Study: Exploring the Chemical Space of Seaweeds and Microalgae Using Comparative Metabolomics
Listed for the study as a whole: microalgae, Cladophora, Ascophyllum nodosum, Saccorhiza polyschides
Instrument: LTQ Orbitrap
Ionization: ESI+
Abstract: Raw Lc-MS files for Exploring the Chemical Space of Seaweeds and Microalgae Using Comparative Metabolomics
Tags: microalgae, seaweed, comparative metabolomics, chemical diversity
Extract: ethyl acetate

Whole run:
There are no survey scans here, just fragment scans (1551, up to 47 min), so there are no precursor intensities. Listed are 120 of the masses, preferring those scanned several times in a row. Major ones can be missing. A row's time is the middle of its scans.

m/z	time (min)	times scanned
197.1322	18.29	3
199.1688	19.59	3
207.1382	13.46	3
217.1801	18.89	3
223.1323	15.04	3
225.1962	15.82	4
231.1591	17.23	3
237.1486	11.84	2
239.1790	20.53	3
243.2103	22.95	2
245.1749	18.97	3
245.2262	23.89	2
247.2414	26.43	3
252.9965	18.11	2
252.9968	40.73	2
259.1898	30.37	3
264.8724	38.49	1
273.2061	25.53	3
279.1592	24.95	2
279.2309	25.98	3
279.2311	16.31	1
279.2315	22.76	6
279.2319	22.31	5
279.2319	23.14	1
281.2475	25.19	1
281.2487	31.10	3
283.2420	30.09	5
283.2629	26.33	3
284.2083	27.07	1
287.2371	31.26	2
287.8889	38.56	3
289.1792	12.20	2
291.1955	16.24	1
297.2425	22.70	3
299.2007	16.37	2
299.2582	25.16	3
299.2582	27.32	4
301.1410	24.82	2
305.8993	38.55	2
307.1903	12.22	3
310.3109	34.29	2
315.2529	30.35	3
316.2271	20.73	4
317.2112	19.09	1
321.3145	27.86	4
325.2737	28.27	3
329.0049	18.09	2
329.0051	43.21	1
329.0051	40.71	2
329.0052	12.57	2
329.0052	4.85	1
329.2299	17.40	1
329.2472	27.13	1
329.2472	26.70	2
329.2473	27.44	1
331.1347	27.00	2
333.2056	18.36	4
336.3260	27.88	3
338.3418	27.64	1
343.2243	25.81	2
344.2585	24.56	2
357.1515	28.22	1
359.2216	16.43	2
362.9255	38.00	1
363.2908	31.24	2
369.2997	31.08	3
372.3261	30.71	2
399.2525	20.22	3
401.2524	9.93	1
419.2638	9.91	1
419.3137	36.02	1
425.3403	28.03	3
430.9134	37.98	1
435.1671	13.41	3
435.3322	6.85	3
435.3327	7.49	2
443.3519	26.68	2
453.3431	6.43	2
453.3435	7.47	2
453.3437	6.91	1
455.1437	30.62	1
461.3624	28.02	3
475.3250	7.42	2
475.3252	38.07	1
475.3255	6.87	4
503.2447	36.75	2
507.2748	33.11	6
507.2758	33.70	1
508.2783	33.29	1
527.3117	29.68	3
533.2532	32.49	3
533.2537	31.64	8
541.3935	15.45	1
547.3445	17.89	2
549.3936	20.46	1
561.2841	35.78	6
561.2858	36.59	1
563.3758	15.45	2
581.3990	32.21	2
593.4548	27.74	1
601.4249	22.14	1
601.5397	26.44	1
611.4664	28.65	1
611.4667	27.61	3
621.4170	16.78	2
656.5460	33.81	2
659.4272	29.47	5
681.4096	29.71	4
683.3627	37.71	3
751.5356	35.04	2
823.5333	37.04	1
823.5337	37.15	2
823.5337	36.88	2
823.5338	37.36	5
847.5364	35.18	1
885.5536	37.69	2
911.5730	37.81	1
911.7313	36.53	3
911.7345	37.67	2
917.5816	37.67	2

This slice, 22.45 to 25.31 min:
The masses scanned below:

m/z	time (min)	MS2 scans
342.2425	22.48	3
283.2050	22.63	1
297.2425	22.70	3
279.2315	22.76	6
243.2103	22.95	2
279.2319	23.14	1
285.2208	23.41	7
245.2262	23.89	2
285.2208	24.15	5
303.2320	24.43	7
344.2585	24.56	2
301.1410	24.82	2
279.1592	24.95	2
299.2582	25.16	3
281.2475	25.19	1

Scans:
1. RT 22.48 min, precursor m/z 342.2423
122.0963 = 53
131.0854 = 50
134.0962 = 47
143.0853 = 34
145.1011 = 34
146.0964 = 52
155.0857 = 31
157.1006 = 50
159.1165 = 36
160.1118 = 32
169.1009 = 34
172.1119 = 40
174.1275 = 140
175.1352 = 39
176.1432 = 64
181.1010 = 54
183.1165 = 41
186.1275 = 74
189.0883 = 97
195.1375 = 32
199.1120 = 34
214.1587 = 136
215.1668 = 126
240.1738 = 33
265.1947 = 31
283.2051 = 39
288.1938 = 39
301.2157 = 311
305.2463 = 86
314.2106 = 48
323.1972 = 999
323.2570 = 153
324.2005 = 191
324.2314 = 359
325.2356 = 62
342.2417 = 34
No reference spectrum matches. Formula: undetermined. Precursor loses H2O to 324.2314. Fragments with one fitting formula: 174.1275 C12H16N+, 146.0964 C10H12N+, 122.0963 C8H12N+.

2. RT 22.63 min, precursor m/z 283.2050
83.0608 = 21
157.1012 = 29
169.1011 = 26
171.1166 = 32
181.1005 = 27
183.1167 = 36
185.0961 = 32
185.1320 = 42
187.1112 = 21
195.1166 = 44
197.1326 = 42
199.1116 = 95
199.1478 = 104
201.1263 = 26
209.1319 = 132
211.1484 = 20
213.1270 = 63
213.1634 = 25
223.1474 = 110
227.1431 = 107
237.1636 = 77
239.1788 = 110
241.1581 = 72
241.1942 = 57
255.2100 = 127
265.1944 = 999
Best ion formula, uncertain: C20H27O+.
Fragment ions: 185.1320: C14H17+ loss of C6H10O; 195.1166: C15H15+ loss of C5H12O; 197.1326: C15H17+ loss of C5H10O; 199.1116: C14H15O+ loss of C6H12; 199.1478: C15H19+ loss of C5H8O; 209.1319: C16H17+ loss of C4H10O; 213.1270: C15H17O+ loss of C5H10; 223.1474: C17H19+ loss of C3H8O; 227.1431: C16H19O+ loss of C4H8; 237.1636: C18H21+ loss of C2H6O; 239.1788: C18H23+ loss of C2H4O; 241.1581: C17H21O+ loss of C3H6; 241.1942: C18H25+ loss of C2H2O; 255.2100: C19H27+ loss of CO; 265.1944: C20H25+ loss of H2O

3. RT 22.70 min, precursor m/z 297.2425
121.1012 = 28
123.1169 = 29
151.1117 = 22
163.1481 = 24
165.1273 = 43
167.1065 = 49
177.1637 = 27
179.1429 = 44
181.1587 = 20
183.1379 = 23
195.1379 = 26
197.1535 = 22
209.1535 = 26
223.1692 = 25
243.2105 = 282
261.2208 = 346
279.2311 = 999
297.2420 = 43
Composition C18H33O3+; not identified further.
Fragment ions: 165.1273: C11H17O+ loss of C7H16O2; 167.1065: C10H15O2+ loss of C8H18O; 179.1429: C12H19O+ loss of C6H14O2; 243.2105: C18H27+ loss of 3 H2O; 261.2208: C18H29O+ loss of 2 H2O; 279.2311: C18H31O2+ loss of H2O; 297.2420: C18H33O3+ precursor

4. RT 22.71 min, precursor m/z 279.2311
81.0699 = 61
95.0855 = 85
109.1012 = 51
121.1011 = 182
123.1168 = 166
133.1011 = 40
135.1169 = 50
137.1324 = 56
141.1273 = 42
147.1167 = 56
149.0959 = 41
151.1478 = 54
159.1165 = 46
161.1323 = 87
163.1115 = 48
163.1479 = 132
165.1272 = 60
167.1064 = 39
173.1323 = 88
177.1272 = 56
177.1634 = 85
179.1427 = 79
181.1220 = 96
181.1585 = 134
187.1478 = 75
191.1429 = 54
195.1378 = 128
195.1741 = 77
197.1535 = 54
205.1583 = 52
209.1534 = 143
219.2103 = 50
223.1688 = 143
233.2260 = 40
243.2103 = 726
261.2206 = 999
Best ion formula, uncertain: C18H31O2+.
Fragment ions: 81.0699: C6H9+ loss of C12H22O2; 95.0855: C7H11+ loss of C11H20O2; 109.1012: C8H13+ loss of C10H18O2; 121.1011: C9H13+ loss of C9H18O2; 123.1168: C9H15+ loss of C9H16O2; 135.1169: C10H15+ loss of C8H16O2; 137.1324: C10H17+ loss of C8H14O2; 141.1273: C9H17O+ loss of C9H14O; 147.1167: C11H15+ loss of C7H16O2; 149.0959: C10H13O+ loss of C8H18O; 151.1478: C11H19+ loss of C7H12O2; 161.1323: C12H17+ loss of C6H14O2; 163.1115: C11H15O+ loss of C7H16O; 163.1479: C12H19+ loss of C6H12O2; 165.1272: C11H17O+ loss of C7H14O; 177.1272: C12H17O+ loss of C6H14O; 177.1634: C13H21+ loss of C5H10O2; 179.1427: C12H19O+ loss of C6H12O; 181.1220: C11H17O2+ loss of C7H14; 181.1585: C12H21O+ loss of C6H10O; 191.1429: C13H19O+ loss of C5H12O; 195.1378: C12H19O2+ loss of C6H12; 195.1741: C13H23O+ loss of C5H8O; 197.1535: C12H21O2+ loss of C6H10; 205.1583: C14H21O+ loss of C4H10O; 209.1534: C13H21O2+ loss of C5H10; 219.2103: C16H27+ loss of C2H4O2; 223.1688: C14H23O2+ loss of C4H8; 243.2103: C18H27+ loss of 2 H2O; 261.2206: C18H29O+ loss of H2O

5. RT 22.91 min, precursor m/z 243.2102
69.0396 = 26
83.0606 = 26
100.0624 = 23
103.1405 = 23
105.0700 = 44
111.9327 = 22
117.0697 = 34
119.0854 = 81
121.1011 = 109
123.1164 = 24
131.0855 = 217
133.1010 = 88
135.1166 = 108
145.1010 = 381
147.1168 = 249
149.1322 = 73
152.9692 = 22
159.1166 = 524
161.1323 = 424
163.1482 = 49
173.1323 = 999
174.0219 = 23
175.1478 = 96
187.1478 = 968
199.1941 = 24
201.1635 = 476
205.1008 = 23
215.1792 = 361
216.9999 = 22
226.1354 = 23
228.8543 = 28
Composition C18H27+; not identified further.
Structure candidates, most likely first: 0.06 CC(=CCO)C1=CC2=C(CCCC1)CCCC2(C)C as [M+H-H2O]+; 0.04 CC1=CCC2(O)C(C)(C)C3CC1C2(C)CC3=C(C)C as [M+H-H2O]+; 0.03 C=C1C=C2CCC3CCCC2(C3C)C2C1C2(C)C as [M+H]+; 0.87 none of these
Fragment ions: 105.0700: C8H9+ loss of C10H18; 119.0854: C9H11+ loss of C9H16; 121.1011: C9H13+ loss of C9H14; 131.0855: C10H11+ loss of C8H16; 133.1010: C10H13+ loss of C8H14; 135.1166: C10H15+ loss of C8H12; 145.1010: C11H13+ loss of C7H14; 147.1168: C11H15+ loss of C7H12; 149.1322: C11H17+ loss of C7H10; 159.1166: C12H15+ loss of C6H12; 161.1323: C12H17+ loss of C6H10; 163.1482: C12H19+ loss of C6H8; 173.1323: C13H17+ loss of C5H10; 175.1478: C13H19+ loss of C5H8; 187.1478: C14H19+ loss of C4H8; 201.1635: C15H21+ loss of C3H6; 215.1792: C16H23+ loss of C2H4

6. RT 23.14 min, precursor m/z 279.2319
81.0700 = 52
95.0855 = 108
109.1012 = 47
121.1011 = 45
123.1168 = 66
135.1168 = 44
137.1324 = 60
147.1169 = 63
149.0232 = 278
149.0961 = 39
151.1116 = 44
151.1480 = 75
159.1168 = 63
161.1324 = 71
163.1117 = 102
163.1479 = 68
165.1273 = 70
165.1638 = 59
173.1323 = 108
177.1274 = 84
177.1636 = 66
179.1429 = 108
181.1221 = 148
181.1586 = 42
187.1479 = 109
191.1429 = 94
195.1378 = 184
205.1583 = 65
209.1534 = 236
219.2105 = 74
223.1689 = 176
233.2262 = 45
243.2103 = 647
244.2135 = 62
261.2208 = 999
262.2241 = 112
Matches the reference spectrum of FA 18:3: C18H30O2, ion [M+H]+.
Fragment ions: 81.0700: C6H9+ loss of C12H22O2; 95.0855: C7H11+ loss of C11H20O2; 109.1012: C8H13+ loss of C10H18O2; 121.1011: C9H13+ loss of C9H18O2; 123.1168: C9H15+ loss of C9H16O2; 135.1168: C10H15+ loss of C8H16O2; 137.1324: C10H17+ loss of C8H14O2; 147.1169: C11H15+ loss of C7H16O2; 151.1116: C10H15O+ loss of C8H16O; 151.1480: C11H19+ loss of C7H12O2; 161.1324: C12H17+ loss of C6H14O2; 163.1117: C11H15O+ loss of C7H16O; 163.1479: C12H19+ loss of C6H12O2; 165.1273: C11H17O+ loss of C7H14O; 165.1638: C12H21+ loss of C6H10O2; 177.1274: C12H17O+ loss of C6H14O; 177.1636: C13H21+ loss of C5H10O2; 179.1429: C12H19O+ loss of C6H12O; 181.1221: C11H17O2+ loss of C7H14; 191.1429: C13H19O+ loss of C5H12O; 195.1378: C12H19O2+ loss of C6H12; 205.1583: C14H21O+ loss of C4H10O; 209.1534: C13H21O2+ loss of C5H10; 219.2105: C16H27+ loss of C2H4O2; 223.1689: C14H23O2+ loss of C4H8; 243.2103: C18H27+ loss of 2 H2O; 261.2208: C18H29O+ loss of H2O

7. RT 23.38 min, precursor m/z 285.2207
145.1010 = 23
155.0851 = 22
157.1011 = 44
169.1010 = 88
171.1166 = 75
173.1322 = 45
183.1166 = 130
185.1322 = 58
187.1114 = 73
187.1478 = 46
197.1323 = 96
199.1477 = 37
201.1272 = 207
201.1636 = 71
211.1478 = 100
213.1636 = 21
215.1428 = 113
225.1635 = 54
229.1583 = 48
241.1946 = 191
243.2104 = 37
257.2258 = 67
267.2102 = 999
Best ion formula, uncertain: C20H29O+.
Fragment ions: 157.1011: C12H13+ loss of C8H16O; 169.1010: C13H13+ loss of C7H16O; 171.1166: C13H15+ loss of C7H14O; 173.1322: C13H17+ loss of C7H12O; 183.1166: C14H15+ loss of C6H14O; 185.1322: C14H17+ loss of C6H12O; 187.1114: C13H15O+ loss of C7H14; 187.1478: C14H19+ loss of C6H10O; 197.1323: C15H17+ loss of C5H12O; 201.1272: C14H17O+ loss of C6H12; 201.1636: C15H21+ loss of C5H8O; 211.1478: C16H19+ loss of C4H10O; 215.1428: C15H19O+ loss of C5H10; 225.1635: C17H21+ loss of C3H8O; 229.1583: C16H21O+ loss of C4H8; 241.1946: C18H25+ loss of C2H4O; 257.2258: C19H29+ loss of CO; 267.2102: C20H27+ loss of H2O

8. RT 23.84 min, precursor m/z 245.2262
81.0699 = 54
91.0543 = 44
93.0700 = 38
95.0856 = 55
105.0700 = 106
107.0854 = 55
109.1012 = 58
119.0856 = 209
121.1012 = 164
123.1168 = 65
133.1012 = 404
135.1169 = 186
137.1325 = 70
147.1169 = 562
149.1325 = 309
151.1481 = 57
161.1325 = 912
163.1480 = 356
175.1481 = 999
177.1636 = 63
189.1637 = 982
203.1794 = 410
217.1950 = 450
Composition C18H29+; not identified further.
Fragment ions: 81.0699: C6H9+ loss of C12H20; 91.0543: C7H7+ loss of C11H22; 95.0856: C7H11+ loss of C11H18; 105.0700: C8H9+ loss of C10H20; 107.0854: C8H11+ loss of C10H18; 109.1012: C8H13+ loss of C10H16; 119.0856: C9H11+ loss of C9H18; 121.1012: C9H13+ loss of C9H16; 123.1168: C9H15+ loss of C9H14; 133.1012: C10H13+ loss of C8H16; 135.1169: C10H15+ loss of C8H14; 137.1325: C10H17+ loss of C8H12; 147.1169: C11H15+ loss of C7H14; 149.1325: C11H17+ loss of C7H12; 151.1481: C11H19+ loss of C7H10; 161.1325: C12H17+ loss of C6H12; 163.1480: C12H19+ loss of C6H10; 175.1481: C13H19+ loss of C5H10; 177.1636: C13H21+ loss of C5H8; 189.1637: C14H21+ loss of C4H8; 203.1794: C15H23+ loss of C3H6; 217.1950: C16H25+ loss of C2H4

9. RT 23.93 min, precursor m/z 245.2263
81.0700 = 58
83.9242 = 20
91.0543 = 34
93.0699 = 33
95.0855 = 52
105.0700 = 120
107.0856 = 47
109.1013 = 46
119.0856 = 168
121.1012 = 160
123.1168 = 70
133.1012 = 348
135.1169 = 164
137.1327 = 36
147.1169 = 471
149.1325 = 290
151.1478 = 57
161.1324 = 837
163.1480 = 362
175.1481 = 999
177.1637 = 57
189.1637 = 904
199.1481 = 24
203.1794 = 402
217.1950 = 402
Composition C18H29+; not identified further.
Fragment ions: 81.0700: C6H9+ loss of C12H20; 95.0855: C7H11+ loss of C11H18; 105.0700: C8H9+ loss of C10H20; 107.0856: C8H11+ loss of C10H18; 109.1013: C8H13+ loss of C10H16; 119.0856: C9H11+ loss of C9H18; 121.1012: C9H13+ loss of C9H16; 123.1168: C9H15+ loss of C9H14; 133.1012: C10H13+ loss of C8H16; 135.1169: C10H15+ loss of C8H14; 147.1169: C11H15+ loss of C7H14; 149.1325: C11H17+ loss of C7H12; 151.1478: C11H19+ loss of C7H10; 161.1324: C12H17+ loss of C6H12; 163.1480: C12H19+ loss of C6H10; 175.1481: C13H19+ loss of C5H10; 177.1637: C13H21+ loss of C5H8; 189.1637: C14H21+ loss of C4H8; 203.1794: C15H23+ loss of C3H6; 217.1950: C16H25+ loss of C2H4

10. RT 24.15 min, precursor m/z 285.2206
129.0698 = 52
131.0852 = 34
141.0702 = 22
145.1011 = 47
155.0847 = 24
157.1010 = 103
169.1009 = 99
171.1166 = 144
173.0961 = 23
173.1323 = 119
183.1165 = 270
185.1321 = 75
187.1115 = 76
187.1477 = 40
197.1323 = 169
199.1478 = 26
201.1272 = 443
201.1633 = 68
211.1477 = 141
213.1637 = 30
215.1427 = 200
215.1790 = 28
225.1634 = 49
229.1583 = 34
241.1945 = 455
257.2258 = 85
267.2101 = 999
Best ion formula, uncertain: C20H29O+.
Fragment ions: 129.0698: C10H9+ loss of C10H20O; 145.1011: C11H13+ loss of C9H16O; 157.1010: C12H13+ loss of C8H16O; 169.1009: C13H13+ loss of C7H16O; 171.1166: C13H15+ loss of C7H14O; 173.1323: C13H17+ loss of C7H12O; 183.1165: C14H15+ loss of C6H14O; 185.1321: C14H17+ loss of C6H12O; 187.1115: C13H15O+ loss of C7H14; 197.1323: C15H17+ loss of C5H12O; 201.1272: C14H17O+ loss of C6H12; 201.1633: C15H21+ loss of C5H8O; 211.1477: C16H19+ loss of C4H10O; 215.1427: C15H19O+ loss of C5H10; 225.1634: C17H21+ loss of C3H8O; 241.1945: C18H25+ loss of C2H4O; 257.2258: C19H29+ loss of CO; 267.2101: C20H27+ loss of H2O

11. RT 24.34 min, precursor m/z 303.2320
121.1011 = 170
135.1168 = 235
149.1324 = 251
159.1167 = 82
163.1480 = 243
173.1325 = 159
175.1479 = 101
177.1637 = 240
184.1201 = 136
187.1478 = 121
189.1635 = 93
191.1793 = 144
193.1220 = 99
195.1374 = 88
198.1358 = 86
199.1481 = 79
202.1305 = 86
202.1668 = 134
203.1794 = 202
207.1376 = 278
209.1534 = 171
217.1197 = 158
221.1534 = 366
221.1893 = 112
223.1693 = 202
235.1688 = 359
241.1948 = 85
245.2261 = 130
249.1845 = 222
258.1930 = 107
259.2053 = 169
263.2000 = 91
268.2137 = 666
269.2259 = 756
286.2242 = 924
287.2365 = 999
Composition C20H31O2+; not identified further.

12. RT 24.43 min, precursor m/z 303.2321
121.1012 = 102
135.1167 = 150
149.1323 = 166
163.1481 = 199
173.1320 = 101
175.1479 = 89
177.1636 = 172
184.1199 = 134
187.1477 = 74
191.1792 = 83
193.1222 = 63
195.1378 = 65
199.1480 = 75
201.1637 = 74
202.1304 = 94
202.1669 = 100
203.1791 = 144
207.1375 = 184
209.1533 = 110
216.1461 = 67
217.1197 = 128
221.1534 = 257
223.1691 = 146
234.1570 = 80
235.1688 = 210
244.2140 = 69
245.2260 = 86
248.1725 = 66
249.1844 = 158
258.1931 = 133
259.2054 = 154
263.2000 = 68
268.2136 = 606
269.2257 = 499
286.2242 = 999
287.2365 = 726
Composition C20H31O2+; not identified further.

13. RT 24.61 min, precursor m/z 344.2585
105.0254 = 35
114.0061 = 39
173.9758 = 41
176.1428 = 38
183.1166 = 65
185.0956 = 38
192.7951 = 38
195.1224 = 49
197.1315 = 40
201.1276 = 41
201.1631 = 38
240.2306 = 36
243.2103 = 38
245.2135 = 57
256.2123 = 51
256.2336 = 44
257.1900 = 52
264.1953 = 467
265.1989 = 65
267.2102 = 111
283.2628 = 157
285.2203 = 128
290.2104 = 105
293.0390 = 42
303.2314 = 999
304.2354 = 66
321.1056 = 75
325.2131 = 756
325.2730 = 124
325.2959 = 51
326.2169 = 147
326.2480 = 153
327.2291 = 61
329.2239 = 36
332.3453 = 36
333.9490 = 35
Composition C22H34NO2+; not identified further.
Fragment ions: 183.1166: C14H15+ loss of C8H19NO2; 201.1276: C14H17O+ loss of C8H17NO; 257.1900: C18H25O+ loss of C4H9NO; 264.1953: C16H26NO2+ loss of C6H8; 267.2102: C20H27+ loss of C2H7NO2; 285.2203: C20H29O+ loss of C2H5NO; 303.2314: C20H31O2+ loss of C2H3N; 326.2480: C22H32NO+ loss of H2O

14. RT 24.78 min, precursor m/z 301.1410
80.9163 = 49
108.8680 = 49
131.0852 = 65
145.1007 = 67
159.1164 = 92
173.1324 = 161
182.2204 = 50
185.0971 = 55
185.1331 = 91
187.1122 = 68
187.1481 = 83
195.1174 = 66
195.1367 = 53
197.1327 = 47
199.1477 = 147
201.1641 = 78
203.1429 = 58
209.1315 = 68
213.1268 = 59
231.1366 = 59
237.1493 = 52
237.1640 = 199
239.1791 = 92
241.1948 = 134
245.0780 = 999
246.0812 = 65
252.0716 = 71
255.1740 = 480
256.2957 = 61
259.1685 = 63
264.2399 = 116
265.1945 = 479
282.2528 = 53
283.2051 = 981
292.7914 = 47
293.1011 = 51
Best ion formula, uncertain: C16H22NaO4+. Some main peaks are unassigned, so the spectrum may be mixed.

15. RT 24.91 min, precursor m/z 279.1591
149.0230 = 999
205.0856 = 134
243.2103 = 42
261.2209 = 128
Ion C16H23O4+, likely [M+H]+ of C16H22O4; structure open.
Fragment ions: 149.0230: C8H5O3+ loss of C8H18O; 205.0856: C12H13O3+ loss of C4H10O

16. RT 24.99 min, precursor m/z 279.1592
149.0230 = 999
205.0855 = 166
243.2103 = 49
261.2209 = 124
Ion C16H23O4+, likely [M+H]+ of C16H22O4; structure open.
Fragment ions: 149.0230: C8H5O3+ loss of C8H18O; 205.0855: C12H13O3+ loss of C4H10O

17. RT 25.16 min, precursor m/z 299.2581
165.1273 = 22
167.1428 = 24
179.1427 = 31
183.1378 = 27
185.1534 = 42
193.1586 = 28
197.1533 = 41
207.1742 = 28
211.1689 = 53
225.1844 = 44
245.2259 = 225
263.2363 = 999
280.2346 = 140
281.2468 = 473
Best ion formula, uncertain: C18H35O3+.
Fragment ions: 185.1534: C11H21O2+ loss of C7H14O; 197.1533: C12H21O2+ loss of C6H14O; 211.1689: C13H23O2+ loss of C5H12O; 225.1844: C14H25O2+ loss of C4H10O; 245.2259: C18H29+ loss of 3 H2O; 263.2363: C18H31O+ loss of 2 H2O; 281.2468: C18H33O2+ loss of H2O

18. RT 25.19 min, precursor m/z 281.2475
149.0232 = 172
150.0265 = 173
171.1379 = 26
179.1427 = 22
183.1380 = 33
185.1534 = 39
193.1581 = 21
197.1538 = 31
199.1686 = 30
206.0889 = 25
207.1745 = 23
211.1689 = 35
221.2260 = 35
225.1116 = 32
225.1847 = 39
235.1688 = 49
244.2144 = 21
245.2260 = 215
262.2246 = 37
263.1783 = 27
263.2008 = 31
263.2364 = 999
Best ion formula, uncertain: C18H33O2+.
Fragment ions: 245.2260: C18H29+ loss of 2 H2O; 263.2364: C18H31O+ loss of H2O

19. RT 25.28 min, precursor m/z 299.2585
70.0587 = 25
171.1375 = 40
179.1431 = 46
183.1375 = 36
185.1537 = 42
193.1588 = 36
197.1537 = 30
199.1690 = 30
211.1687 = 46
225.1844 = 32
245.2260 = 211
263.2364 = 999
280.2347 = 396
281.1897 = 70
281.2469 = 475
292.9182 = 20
Best ion formula, uncertain: C18H35O3+.
Fragment ions: 185.1537: C11H21O2+ loss of C7H14O; 211.1687: C13H23O2+ loss of C5H12O; 245.2260: C18H29+ loss of 3 H2O; 263.2364: C18H31O+ loss of 2 H2O; 281.2469: C18H33O2+ loss of H2O

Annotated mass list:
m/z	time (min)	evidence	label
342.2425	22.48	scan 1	unlabelled
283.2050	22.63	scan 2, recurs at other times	tentatively C20H27O+ (perhaps background, or a peak's tail)
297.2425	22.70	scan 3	C18H33O3+
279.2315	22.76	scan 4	tentatively C18H31O2+
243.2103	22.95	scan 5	C18H27+
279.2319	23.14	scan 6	putatively FA 18:3, C18H30O2 [M+H]+
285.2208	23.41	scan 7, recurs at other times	tentatively C20H29O+ (perhaps background, or a peak's tail)
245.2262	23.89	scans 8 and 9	C18H29+
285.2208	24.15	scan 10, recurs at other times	tentatively C20H29O+ (perhaps background, or a peak's tail)
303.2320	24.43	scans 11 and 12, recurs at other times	probably C20H31O2+ (perhaps background, or a peak's tail)
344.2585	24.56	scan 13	C22H34NO2+
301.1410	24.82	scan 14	tentatively C16H22NaO4+ (the spectrum may be mixed)
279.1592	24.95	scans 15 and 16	probably C16H22O4 [M+H]+
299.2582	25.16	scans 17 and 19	tentatively C18H35O3+
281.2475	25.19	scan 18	tentatively C18H33O2+